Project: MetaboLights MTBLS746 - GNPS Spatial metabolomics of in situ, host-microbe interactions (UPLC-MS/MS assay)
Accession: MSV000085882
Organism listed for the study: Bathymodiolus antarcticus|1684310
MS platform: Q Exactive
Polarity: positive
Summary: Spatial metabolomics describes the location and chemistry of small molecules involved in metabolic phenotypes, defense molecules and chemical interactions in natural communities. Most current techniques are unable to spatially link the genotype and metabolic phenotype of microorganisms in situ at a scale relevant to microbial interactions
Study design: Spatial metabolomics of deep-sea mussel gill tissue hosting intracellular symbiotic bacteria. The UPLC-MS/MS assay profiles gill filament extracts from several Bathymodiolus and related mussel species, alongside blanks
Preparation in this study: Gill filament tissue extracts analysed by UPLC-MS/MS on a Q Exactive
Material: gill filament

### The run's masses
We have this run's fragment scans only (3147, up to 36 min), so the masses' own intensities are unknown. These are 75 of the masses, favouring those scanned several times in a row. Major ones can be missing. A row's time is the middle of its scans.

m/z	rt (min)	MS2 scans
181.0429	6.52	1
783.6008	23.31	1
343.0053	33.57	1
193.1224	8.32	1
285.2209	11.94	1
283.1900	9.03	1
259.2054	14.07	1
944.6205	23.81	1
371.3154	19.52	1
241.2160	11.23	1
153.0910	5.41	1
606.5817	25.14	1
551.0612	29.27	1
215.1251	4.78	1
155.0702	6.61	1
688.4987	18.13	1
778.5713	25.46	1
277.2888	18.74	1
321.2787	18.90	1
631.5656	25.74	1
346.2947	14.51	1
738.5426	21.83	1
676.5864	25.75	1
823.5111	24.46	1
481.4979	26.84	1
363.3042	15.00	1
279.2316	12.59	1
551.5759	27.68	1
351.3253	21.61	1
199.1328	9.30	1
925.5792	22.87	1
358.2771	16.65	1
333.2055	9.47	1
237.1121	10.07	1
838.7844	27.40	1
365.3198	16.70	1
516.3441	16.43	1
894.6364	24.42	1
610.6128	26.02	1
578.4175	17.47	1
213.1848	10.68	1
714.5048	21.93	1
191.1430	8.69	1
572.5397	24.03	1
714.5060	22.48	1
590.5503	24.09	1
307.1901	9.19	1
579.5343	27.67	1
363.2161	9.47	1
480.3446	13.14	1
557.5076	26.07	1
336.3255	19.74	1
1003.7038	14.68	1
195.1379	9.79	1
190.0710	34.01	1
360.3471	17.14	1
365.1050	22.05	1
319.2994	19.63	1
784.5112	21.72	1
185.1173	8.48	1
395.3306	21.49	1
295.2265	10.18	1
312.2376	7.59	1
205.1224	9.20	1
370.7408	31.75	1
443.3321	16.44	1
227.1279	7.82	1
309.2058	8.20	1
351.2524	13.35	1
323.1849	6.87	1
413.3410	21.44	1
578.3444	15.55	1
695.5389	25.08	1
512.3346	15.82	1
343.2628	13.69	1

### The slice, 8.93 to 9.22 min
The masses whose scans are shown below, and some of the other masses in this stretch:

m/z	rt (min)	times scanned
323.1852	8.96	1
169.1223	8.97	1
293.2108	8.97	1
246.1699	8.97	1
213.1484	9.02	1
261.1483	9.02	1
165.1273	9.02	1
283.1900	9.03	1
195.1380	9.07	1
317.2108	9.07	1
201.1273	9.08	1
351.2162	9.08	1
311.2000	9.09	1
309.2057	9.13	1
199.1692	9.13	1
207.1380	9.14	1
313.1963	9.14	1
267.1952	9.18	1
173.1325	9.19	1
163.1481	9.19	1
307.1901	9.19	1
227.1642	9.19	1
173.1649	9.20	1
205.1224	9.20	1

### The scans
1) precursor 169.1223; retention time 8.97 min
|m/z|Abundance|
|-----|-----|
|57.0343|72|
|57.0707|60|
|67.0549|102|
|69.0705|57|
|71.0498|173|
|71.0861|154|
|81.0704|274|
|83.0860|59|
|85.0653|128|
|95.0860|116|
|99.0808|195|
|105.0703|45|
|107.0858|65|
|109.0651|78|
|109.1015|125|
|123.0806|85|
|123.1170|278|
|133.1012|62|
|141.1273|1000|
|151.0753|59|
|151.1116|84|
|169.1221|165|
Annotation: The ion is C10H17O2+.
Assigned peaks: 169.1221 C10H17O2+ (precursor); 151.1116 C10H15O+ (loss of H2O); 141.1273 C9H17O+ (loss of CO); 133.1012 C10H13+ (loss of 2 H2O); 123.1170 C9H15+ (loss of CH2O2); 123.0806 C8H11O+ (loss of C2H6O); 109.1015 C8H13+ (loss of C2H4O2); 109.0651 C7H9O+ (loss of C3H8O); 107.0858 C8H11+ (loss of C2H6O2); 105.0703 C8H9+; 99.0808 C6H11O+ (loss of C4H6O); 95.0860 C7H11+ (loss of C3H6O2); 85.0653 C5H9O+ (loss of C5H8O); 83.0860 C6H11+ (loss of C4H6O2); 81.0704 C6H9+ (loss of C4H8O2); 71.0861 C5H11+ (loss of C5H6O2); 71.0498 C4H7O+ (loss of C6H10O); 69.0705 C5H9+; 67.0549 C5H7+; 57.0707 C4H9+; 57.0343 C3H5O+

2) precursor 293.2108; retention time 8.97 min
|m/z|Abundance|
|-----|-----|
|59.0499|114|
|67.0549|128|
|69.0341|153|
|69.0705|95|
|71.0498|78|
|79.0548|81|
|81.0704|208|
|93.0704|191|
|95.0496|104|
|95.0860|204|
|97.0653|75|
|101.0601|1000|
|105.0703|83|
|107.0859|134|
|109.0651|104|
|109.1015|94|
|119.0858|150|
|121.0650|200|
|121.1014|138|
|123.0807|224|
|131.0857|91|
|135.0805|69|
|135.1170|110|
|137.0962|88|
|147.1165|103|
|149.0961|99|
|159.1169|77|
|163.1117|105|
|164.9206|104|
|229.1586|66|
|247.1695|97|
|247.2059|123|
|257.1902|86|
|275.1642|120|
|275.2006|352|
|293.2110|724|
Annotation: The ion is C18H29O3+.
Assigned peaks: 293.2110 C18H29O3+ (precursor); 275.2006 C18H27O2+ (loss of H2O); 257.1902 C18H25O+ (loss of 2 H2O); 247.2059 C17H27O+ (loss of CH2O2); 247.1695 C16H23O2+ (loss of C2H6O); 229.1586 C16H21O+; 163.1117 C11H15O+; 159.1169 C12H15+; 149.0961 C10H13O+; 147.1165 C11H15+; 137.0962 C9H13O+; 135.1170 C10H15+; 135.0805 C9H11O+; 131.0857 C10H11+; 123.0807 C8H11O+; 121.0650 C8H9O+; 119.0858 C9H11+; 109.1015 C8H13+; 109.0651 C7H9O+; 107.0859 C8H11+; 105.0703 C8H9+; 101.0601 C5H9O2+; 97.0653 C6H9O+; 95.0860 C7H11+; 95.0496 C6H7O+; 93.0704 C7H9+; 81.0704 C6H9+; 79.0548 C6H7+; 71.0498 C4H7O+; 69.0705 C5H9+; 69.0341 C4H5O+; 67.0549 C5H7+; 59.0499 C3H7O+

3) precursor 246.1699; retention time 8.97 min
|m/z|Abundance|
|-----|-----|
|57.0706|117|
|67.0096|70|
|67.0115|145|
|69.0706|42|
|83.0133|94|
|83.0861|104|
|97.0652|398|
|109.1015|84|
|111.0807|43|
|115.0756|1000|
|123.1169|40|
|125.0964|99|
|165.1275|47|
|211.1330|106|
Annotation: The ion is C12H24NO4+.
Assigned peaks: 211.1330 C12H19O3+ (loss of H2O + NH3); 165.1275 C11H17O+; 125.0964 C8H13O+; 123.1169 C9H15+; 115.0756 C6H11O2+; 111.0807 C7H11O+; 109.1015 C8H13+; 97.0652 C6H9O+; 83.0861 C6H11+; 83.0133 C4H3O2+; 69.0706 C5H9+; 57.0706 C4H9+

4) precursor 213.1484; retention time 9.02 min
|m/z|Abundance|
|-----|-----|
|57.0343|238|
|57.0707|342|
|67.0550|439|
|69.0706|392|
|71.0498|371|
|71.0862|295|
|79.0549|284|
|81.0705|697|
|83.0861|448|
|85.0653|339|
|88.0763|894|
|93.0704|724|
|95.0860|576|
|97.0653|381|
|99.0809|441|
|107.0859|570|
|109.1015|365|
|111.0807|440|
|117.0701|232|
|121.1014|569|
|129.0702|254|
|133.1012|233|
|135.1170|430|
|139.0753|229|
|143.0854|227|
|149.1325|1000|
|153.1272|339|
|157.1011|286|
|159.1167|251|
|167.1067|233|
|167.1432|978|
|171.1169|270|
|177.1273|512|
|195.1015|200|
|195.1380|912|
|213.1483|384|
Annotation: C12H21O3+; most likely C12H20O3 as [M+H]+. No structure assigned.
Assigned peaks: 213.1483 C12H21O3+ (precursor); 195.1380 C12H19O2+ (loss of H2O); 177.1273 C12H17O+ (loss of 2 H2O); 167.1432 C11H19O+ (loss of CH2O2); 167.1067 C10H15O2+ (loss of C2H6O); 159.1167 C12H15+ (loss of 3 H2O); 153.1272 C10H17O+ (loss of C2H4O2); 149.1325 C11H17+ (loss of CH2O2 + H2O); 143.0854 C11H11+; 139.0753 C8H11O2+ (loss of C4H10O); 135.1170 C10H15+ (loss of C2H6O3); 133.1012 C10H13+; 129.0702 C10H9+; 117.0701 C9H9+; 111.0807 C7H11O+; 109.1015 C8H13+; 107.0859 C8H11+; 99.0809 C6H11O+; 97.0653 C6H9O+; 95.0860 C7H11+; 93.0704 C7H9+; 85.0653 C5H9O+; 83.0861 C6H11+; 81.0705 C6H9+; 79.0549 C6H7+; 71.0862 C5H11+; 71.0498 C4H7O+; 69.0706 C5H9+; 67.0550 C5H7+; 57.0707 C4H9+; 57.0343 C3H5O+

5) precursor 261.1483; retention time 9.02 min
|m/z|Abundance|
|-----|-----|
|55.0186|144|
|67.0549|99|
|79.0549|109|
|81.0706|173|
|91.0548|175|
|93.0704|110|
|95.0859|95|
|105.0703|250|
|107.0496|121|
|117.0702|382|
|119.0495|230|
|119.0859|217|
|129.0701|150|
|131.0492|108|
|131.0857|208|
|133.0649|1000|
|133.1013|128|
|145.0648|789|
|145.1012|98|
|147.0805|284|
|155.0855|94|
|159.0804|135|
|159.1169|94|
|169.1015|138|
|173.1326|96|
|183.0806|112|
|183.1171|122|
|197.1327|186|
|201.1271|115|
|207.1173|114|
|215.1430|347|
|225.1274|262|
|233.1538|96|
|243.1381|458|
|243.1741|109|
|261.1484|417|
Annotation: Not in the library, but it fragments like Kahweol (CC12C=Cc3occc3C1CCC13CC(CCC12)C(O)(CO)C3) offset by -54.0470 = -C4H6. Ion C16H21O3+, neutral C16H20O3. The formula is firmer than the structure.
Assigned peaks: 261.1484 C16H21O3+ (precursor); 243.1381 C16H19O2+ (loss of H2O); 225.1274 C16H17O+ (loss of 2 H2O); 197.1327 C15H17+ (loss of CH2O2 + H2O); 183.0806 C13H11O+; 169.1015 C13H13+ (loss of C3H8O3); 159.1169 C12H15+; 159.0804 C11H11O+; 155.0855 C12H11+; 147.0805 C10H11O+; 145.1012 C11H13+; 145.0648 C10H9O+; 133.1013 C10H13+; 133.0649 C9H9O+; 131.0857 C10H11+; 131.0492 C9H7O+; 129.0701 C10H9+; 119.0859 C9H11+; 117.0702 C9H9+; 107.0496 C7H7O+; 105.0703 C8H9+; 95.0859 C7H11+; 93.0704 C7H9+; 91.0548 C7H7+; 81.0706 C6H9+; 79.0549 C6H7+; 67.0549 C5H7+

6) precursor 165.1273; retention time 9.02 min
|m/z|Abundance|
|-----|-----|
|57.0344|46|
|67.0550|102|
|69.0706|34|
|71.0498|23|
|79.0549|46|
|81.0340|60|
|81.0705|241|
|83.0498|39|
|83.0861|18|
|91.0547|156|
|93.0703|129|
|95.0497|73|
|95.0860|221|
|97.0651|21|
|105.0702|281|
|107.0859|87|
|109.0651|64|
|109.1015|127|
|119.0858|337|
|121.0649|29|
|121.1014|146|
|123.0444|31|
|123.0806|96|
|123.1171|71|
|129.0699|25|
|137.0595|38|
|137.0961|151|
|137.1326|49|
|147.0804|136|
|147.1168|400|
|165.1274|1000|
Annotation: The ion is C11H17O+.
Assigned peaks: 165.1274 C11H17O+ (precursor); 147.1168 C11H15+ (loss of H2O); 137.1326 C10H17+ (loss of CO); 137.0961 C9H13O+ (loss of C2H4); 123.1171 C9H15+ (loss of C2H2O); 123.0806 C8H11O+ (loss of C3H6); 121.0649 C8H9O+ (loss of C3H8); 119.0858 C9H11+ (loss of C2H6O); 109.1015 C8H13+ (loss of C3H4O); 109.0651 C7H9O+ (loss of C4H8); 107.0859 C8H11+ (loss of C3H6O); 105.0702 C8H9+ (loss of C3H8O); 97.0651 C6H9O+ (loss of C5H8); 95.0860 C7H11+ (loss of C4H6O); 95.0497 C6H7O+ (loss of C5H10); 93.0703 C7H9+ (loss of C4H8O); 91.0547 C7H7+ (loss of C4H10O); 83.0861 C6H11+ (loss of C5H6O); 83.0498 C5H7O+ (loss of C6H10); 81.0705 C6H9+ (loss of C5H8O); 81.0340 C5H5O+ (loss of C6H12); 79.0549 C6H7+ (loss of C5H10O); 71.0498 C4H7O+ (loss of C7H10); 69.0706 C5H9+ (loss of C6H8O); 67.0550 C5H7+ (loss of C6H10O); 57.0344 C3H5O+

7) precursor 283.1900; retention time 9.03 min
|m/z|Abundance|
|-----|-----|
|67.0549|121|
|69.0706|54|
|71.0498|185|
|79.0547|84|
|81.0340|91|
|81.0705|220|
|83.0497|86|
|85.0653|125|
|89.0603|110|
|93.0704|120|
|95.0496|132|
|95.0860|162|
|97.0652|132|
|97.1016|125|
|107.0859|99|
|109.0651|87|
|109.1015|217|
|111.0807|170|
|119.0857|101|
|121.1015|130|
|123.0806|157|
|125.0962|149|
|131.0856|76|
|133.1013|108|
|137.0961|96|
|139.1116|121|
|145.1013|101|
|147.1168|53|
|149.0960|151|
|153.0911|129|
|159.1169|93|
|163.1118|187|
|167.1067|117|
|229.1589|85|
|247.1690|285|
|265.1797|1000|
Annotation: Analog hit: FA 18:2;O3 | [M+H-H2O]+ | delta -28.0313 | -C2H4. That gives C16H27O4+. Treat the relationship as a lead only.
Assigned peaks: 265.1797 C16H25O3+ (loss of H2O); 247.1690 C16H23O2+ (loss of 2 H2O); 229.1589 C16H21O+ (loss of 3 H2O); 167.1067 C10H15O2+; 163.1118 C11H15O+; 149.0960 C10H13O+; 147.1168 C11H15+; 145.1013 C11H13+; 137.0961 C9H13O+; 133.1013 C10H13+; 131.0856 C10H11+; 125.0962 C8H13O+; 123.0806 C8H11O+; 119.0857 C9H11+; 111.0807 C7H11O+; 109.1015 C8H13+; 109.0651 C7H9O+; 107.0859 C8H11+; 97.1016 C7H13+; 97.0652 C6H9O+; 95.0860 C7H11+; 95.0496 C6H7O+; 93.0704 C7H9+; 83.0497 C5H7O+; 81.0705 C6H9+; 81.0340 C5H5O+; 79.0547 C6H7+; 69.0706 C5H9+; 67.0549 C5H7+

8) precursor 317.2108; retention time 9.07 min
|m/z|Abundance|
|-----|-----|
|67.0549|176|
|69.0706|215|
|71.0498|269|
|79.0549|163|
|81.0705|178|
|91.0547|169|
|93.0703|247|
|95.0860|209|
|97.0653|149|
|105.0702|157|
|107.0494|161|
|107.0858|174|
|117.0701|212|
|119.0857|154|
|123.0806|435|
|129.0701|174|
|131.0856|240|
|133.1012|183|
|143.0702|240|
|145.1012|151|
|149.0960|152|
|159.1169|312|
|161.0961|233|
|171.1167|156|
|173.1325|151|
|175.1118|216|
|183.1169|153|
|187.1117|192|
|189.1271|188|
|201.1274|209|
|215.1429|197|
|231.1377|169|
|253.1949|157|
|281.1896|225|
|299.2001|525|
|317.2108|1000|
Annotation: The ion is C20H29O3+.
Assigned peaks: 317.2108 C20H29O3+ (precursor); 253.1949 C19H25+ (loss of CH2O2 + H2O); 231.1377 C15H19O2+ (loss of C5H10O); 215.1429 C15H19O+; 201.1274 C14H17O+; 189.1271 C13H17O+; 187.1117 C13H15O+; 183.1169 C14H15+; 175.1118 C12H15O+; 173.1325 C13H17+; 171.1167 C13H15+; 161.0961 C11H13O+; 159.1169 C12H15+; 149.0960 C10H13O+; 145.1012 C11H13+; 143.0702 C7H11O3+; 133.1012 C10H13+; 131.0856 C10H11+; 129.0701 C10H9+; 123.0806 C8H11O+; 119.0857 C9H11+; 117.0701 C9H9+; 107.0858 C8H11+; 107.0494 C7H7O+; 105.0702 C8H9+; 97.0653 C6H9O+; 95.0860 C7H11+; 93.0703 C7H9+; 91.0547 C7H7+; 81.0705 C6H9+; 79.0549 C6H7+; 71.0498 C4H7O+; 69.0706 C5H9+; 67.0549 C5H7+

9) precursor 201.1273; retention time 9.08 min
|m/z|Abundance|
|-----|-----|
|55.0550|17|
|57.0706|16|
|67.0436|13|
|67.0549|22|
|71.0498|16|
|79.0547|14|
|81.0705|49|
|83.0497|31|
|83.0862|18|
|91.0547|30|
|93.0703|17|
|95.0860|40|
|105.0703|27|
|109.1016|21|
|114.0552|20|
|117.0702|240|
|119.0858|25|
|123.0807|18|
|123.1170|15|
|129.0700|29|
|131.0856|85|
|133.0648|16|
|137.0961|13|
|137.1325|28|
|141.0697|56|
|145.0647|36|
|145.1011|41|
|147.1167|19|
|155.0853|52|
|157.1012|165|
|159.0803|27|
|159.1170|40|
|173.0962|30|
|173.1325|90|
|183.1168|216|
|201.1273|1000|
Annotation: The ion is C14H17O+.
Assigned peaks: 201.1273 C14H17O+ (precursor); 183.1168 C14H15+ (loss of H2O); 173.1325 C13H17+ (loss of CO); 173.0962 C12H13O+ (loss of C2H4); 159.1170 C12H15+ (loss of C2H2O); 159.0803 C11H11O+ (loss of C3H6); 157.1012 C12H13+ (loss of C2H4O); 155.0853 C12H11+ (loss of C2H6O); 147.1167 C11H15+ (loss of C3H2O); 145.1011 C11H13+ (loss of C3H4O); 145.0647 C10H9O+ (loss of C4H8); 141.0697 C11H9+ (loss of C3H8O); 137.0961 C9H13O+ (loss of C5H4); 133.0648 C9H9O+ (loss of C5H8); 131.0856 C10H11+ (loss of C4H6O); 129.0700 C10H9+ (loss of C4H8O); 123.0807 C8H11O+ (loss of C6H6); 119.0858 C9H11+ (loss of C5H6O); 117.0702 C9H9+ (loss of C5H8O); 109.1016 C8H13+ (loss of C6H4O); 105.0703 C8H9+ (loss of C6H8O); 95.0860 C7H11+; 93.0703 C7H9+; 91.0547 C7H7+; 83.0862 C6H11+; 83.0497 C5H7O+; 81.0705 C6H9+; 79.0547 C6H7+; 71.0498 C4H7O+; 67.0549 C5H7+; 57.0706 C4H9+; 55.0550 C4H7+

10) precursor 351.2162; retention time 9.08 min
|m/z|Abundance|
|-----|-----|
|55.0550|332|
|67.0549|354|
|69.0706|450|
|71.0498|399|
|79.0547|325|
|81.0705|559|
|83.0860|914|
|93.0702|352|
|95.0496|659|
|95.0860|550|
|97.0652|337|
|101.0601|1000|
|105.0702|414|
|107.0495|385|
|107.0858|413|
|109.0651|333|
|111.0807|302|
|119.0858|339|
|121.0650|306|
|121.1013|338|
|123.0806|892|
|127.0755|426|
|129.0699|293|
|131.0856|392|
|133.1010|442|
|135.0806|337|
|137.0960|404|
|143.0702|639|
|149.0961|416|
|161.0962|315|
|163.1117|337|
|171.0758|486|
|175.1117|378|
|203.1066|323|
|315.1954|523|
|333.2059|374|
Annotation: The ion is C20H31O5+.
Assigned peaks: 333.2059 C20H29O4+ (loss of H2O); 315.1954 C20H27O3+ (loss of 2 H2O); 203.1066 C13H15O2+; 175.1117 C12H15O+; 163.1117 C11H15O+; 161.0962 C11H13O+; 149.0961 C10H13O+; 143.0702 C7H11O3+; 137.0960 C9H13O+; 135.0806 C9H11O+; 133.1010 C10H13+; 131.0856 C10H11+; 129.0699 C10H9+; 127.0755 C7H11O2+; 123.0806 C8H11O+; 121.0650 C8H9O+; 119.0858 C9H11+; 111.0807 C7H11O+; 109.0651 C7H9O+; 107.0858 C8H11+; 107.0495 C7H7O+; 105.0702 C8H9+; 101.0601 C5H9O2+; 97.0652 C6H9O+; 95.0860 C7H11+; 95.0496 C6H7O+; 93.0702 C7H9+; 83.0860 C6H11+; 81.0705 C6H9+; 79.0547 C6H7+; 71.0498 C4H7O+; 69.0706 C5H9+; 67.0549 C5H7+; 55.0550 C4H7+

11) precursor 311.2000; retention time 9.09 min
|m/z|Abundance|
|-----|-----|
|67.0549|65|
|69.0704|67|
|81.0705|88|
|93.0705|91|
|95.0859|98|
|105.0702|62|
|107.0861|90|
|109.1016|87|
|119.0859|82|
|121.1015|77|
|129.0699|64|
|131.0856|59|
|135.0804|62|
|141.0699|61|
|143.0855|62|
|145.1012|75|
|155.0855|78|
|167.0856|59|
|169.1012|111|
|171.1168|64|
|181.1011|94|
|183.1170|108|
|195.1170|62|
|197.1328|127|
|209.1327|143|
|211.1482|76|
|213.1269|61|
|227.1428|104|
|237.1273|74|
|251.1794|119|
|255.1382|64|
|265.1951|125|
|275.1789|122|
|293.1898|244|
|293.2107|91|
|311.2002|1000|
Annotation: The ion is C21H27O2+.
Assigned peaks: 311.2002 C21H27O2+ (precursor); 293.1898 C21H25O+ (loss of H2O); 265.1951 C20H25+ (loss of CH2O2); 255.1382 C17H19O2+ (loss of C4H8); 251.1794 C19H23+ (loss of C2H4O2); 237.1273 C17H17O+ (loss of C4H10O); 227.1428 C16H19O+ (loss of C5H8O); 211.1482 C16H19+; 209.1327 C16H17+; 197.1328 C15H17+; 195.1170 C15H15+; 183.1170 C14H15+; 181.1011 C14H13+; 171.1168 C13H15+; 169.1012 C13H13+; 167.0856 C13H11+; 155.0855 C12H11+; 145.1012 C11H13+; 143.0855 C11H11+; 141.0699 C11H9+; 135.0804 C9H11O+; 131.0856 C10H11+; 129.0699 C10H9+; 119.0859 C9H11+; 109.1016 C8H13+; 107.0861 C8H11+; 105.0702 C8H9+; 95.0859 C7H11+; 93.0705 C7H9+; 81.0705 C6H9+; 69.0704 C5H9+; 67.0549 C5H7+

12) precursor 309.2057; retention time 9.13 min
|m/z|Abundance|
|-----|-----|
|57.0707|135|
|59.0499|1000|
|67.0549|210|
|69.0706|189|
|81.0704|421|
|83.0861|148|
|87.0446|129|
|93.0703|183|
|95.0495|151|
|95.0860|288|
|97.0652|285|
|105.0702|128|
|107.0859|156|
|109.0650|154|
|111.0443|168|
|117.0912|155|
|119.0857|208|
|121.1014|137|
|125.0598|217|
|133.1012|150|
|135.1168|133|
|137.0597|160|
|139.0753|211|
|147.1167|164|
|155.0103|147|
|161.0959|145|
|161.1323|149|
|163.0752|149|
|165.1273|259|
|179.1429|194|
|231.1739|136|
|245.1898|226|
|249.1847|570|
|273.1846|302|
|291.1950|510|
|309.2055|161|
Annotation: The ion is C18H29O4+.
Assigned peaks: 309.2055 C18H29O4+ (precursor); 249.1847 C16H25O2+ (loss of C2H4O2); 245.1898 C17H25O+ (loss of CH2O2 + H2O); 179.1429 C12H19O+; 165.1273 C11H17O+; 163.0752 C10H11O2+; 161.1323 C12H17+; 161.0959 C11H13O+; 147.1167 C11H15+; 139.0753 C8H11O2+; 137.0597 C8H9O2+; 135.1168 C10H15+; 133.1012 C10H13+; 125.0598 C7H9O2+; 119.0857 C9H11+; 117.0912 C6H13O2+; 111.0443 C6H7O2+; 109.0650 C7H9O+; 107.0859 C8H11+; 105.0702 C8H9+; 97.0652 C6H9O+; 95.0860 C7H11+; 95.0495 C6H7O+; 93.0703 C7H9+; 87.0446 C4H7O2+; 83.0861 C6H11+; 81.0704 C6H9+; 69.0706 C5H9+; 67.0549 C5H7+; 59.0499 C3H7O+; 57.0707 C4H9+

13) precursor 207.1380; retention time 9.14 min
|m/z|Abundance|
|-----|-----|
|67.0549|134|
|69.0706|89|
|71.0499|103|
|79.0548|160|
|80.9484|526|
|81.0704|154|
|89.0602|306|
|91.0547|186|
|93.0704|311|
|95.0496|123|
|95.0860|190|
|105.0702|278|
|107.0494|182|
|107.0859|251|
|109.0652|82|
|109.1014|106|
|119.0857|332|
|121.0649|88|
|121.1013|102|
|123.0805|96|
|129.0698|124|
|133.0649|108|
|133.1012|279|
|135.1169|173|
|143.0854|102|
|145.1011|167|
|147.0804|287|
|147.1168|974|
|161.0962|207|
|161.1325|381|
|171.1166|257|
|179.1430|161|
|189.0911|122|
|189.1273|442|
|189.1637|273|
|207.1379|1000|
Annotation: The ion is C13H19O2+.
Assigned peaks: 207.1379 C13H19O2+ (precursor); 189.1273 C13H17O+ (loss of H2O); 179.1430 C12H19O+ (loss of CO); 171.1166 C13H15+ (loss of 2 H2O); 161.1325 C12H17+ (loss of CH2O2); 161.0962 C11H13O+ (loss of C2H6O); 147.1168 C11H15+ (loss of C2H4O2); 147.0804 C10H11O+ (loss of C3H8O); 145.1011 C11H13+ (loss of C2H6O2); 143.0854 C11H11+; 135.1169 C10H15+ (loss of C3H4O2); 133.1012 C10H13+ (loss of C3H6O2); 133.0649 C9H9O+ (loss of C4H10O); 129.0698 C10H9+; 123.0805 C8H11O+ (loss of C5H8O); 121.0649 C8H9O+ (loss of C5H10O); 119.0857 C9H11+ (loss of C4H8O2); 109.1014 C8H13+ (loss of C5H6O2); 109.0652 C7H9O+ (loss of C6H10O); 107.0859 C8H11+; 107.0494 C7H7O+; 105.0702 C8H9+; 95.0860 C7H11+; 95.0496 C6H7O+; 93.0704 C7H9+; 91.0547 C7H7+; 81.0704 C6H9+; 79.0548 C6H7+; 71.0499 C4H7O+; 69.0706 C5H9+; 67.0549 C5H7+

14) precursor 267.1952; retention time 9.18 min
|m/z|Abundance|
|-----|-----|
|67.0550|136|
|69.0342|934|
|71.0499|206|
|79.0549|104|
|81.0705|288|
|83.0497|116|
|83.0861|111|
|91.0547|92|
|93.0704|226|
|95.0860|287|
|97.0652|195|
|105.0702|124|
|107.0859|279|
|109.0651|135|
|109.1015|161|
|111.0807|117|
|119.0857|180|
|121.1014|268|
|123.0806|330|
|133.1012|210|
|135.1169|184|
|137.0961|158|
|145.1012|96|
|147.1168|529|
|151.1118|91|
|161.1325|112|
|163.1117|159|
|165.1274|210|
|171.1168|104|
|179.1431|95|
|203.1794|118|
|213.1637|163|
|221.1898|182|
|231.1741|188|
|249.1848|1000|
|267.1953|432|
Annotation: The ion is C16H27O3+.
Assigned peaks: 267.1953 C16H27O3+ (precursor); 249.1848 C16H25O2+ (loss of H2O); 231.1741 C16H23O+ (loss of 2 H2O); 221.1898 C15H25O+ (loss of CH2O2); 213.1637 C16H21+ (loss of 3 H2O); 203.1794 C15H23+ (loss of CH2O2 + H2O); 179.1431 C12H19O+ (loss of C4H8O2); 171.1168 C13H15+; 165.1274 C11H17O+; 163.1117 C11H15O+; 161.1325 C12H17+; 151.1118 C10H15O+; 147.1168 C11H15+; 145.1012 C11H13+; 137.0961 C9H13O+; 135.1169 C10H15+; 133.1012 C10H13+; 123.0806 C8H11O+; 119.0857 C9H11+; 111.0807 C7H11O+; 109.1015 C8H13+; 109.0651 C7H9O+; 107.0859 C8H11+; 105.0702 C8H9+; 97.0652 C6H9O+; 95.0860 C7H11+; 93.0704 C7H9+; 91.0547 C7H7+; 83.0861 C6H11+; 83.0497 C5H7O+; 81.0705 C6H9+; 79.0549 C6H7+; 71.0499 C4H7O+; 69.0342 C4H5O+; 67.0550 C5H7+

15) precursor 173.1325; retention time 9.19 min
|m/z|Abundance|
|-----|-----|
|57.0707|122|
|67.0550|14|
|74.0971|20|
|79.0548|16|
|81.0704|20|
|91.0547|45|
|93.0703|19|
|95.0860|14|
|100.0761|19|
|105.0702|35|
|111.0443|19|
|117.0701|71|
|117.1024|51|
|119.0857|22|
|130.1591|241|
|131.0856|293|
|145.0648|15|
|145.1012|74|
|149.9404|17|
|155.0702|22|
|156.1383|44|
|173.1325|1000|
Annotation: Tentative composition C13H17+. Another ion of the same compound would help confirm this.
Assigned peaks: 173.1325 C13H17+ (precursor); 145.1012 C11H13+ (loss of C2H4); 131.0856 C10H11+ (loss of C3H6); 119.0857 C9H11+ (loss of C4H6); 117.0701 C9H9+ (loss of C4H8); 105.0702 C8H9+ (loss of C5H8); 95.0860 C7H11+ (loss of C6H6); 93.0703 C7H9+ (loss of C6H8); 91.0547 C7H7+ (loss of C6H10); 81.0704 C6H9+ (loss of C7H8); 79.0548 C6H7+ (loss of C7H10); 67.0550 C5H7+; 57.0707 C4H9+

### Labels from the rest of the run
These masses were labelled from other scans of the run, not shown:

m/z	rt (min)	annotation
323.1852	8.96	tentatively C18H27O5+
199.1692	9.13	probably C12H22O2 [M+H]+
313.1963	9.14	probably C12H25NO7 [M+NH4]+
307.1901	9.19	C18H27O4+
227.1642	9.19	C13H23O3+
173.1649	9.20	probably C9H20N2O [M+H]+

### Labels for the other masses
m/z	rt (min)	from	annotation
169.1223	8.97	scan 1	C10H17O2+
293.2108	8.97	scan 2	C18H29O3+
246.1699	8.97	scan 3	C12H24NO4+
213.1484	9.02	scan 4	probably C12H20O3 [M+H]+
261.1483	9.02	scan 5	C16H21O3+
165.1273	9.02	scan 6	C11H17O+
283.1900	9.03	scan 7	C16H27O4+
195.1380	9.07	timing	probably [M+H-H2O]+ of the molecule that gives 213.1484 (C12H20O3)
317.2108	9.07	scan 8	C20H29O3+
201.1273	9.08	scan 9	C14H17O+
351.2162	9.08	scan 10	C20H31O5+
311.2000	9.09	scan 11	C21H27O2+
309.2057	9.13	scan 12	C18H29O4+
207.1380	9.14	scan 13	C13H19O2+
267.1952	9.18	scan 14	C16H27O3+
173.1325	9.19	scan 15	tentatively C13H17+
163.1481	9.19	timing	probably [M+H-2H2O]+ of the molecule that gives 199.1692 (C12H22O2)
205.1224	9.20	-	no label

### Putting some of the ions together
- At 9.02 min, 2 masses probably come from one molecule, C12H20O3: 213.1484 [M+H]+ and 195.1380 [M+H-H2O]+.
- At 9.13 min, 2 masses probably come from one molecule, C12H22O2: 199.1692 [M+H]+ and 163.1481 [M+H-2H2O]+.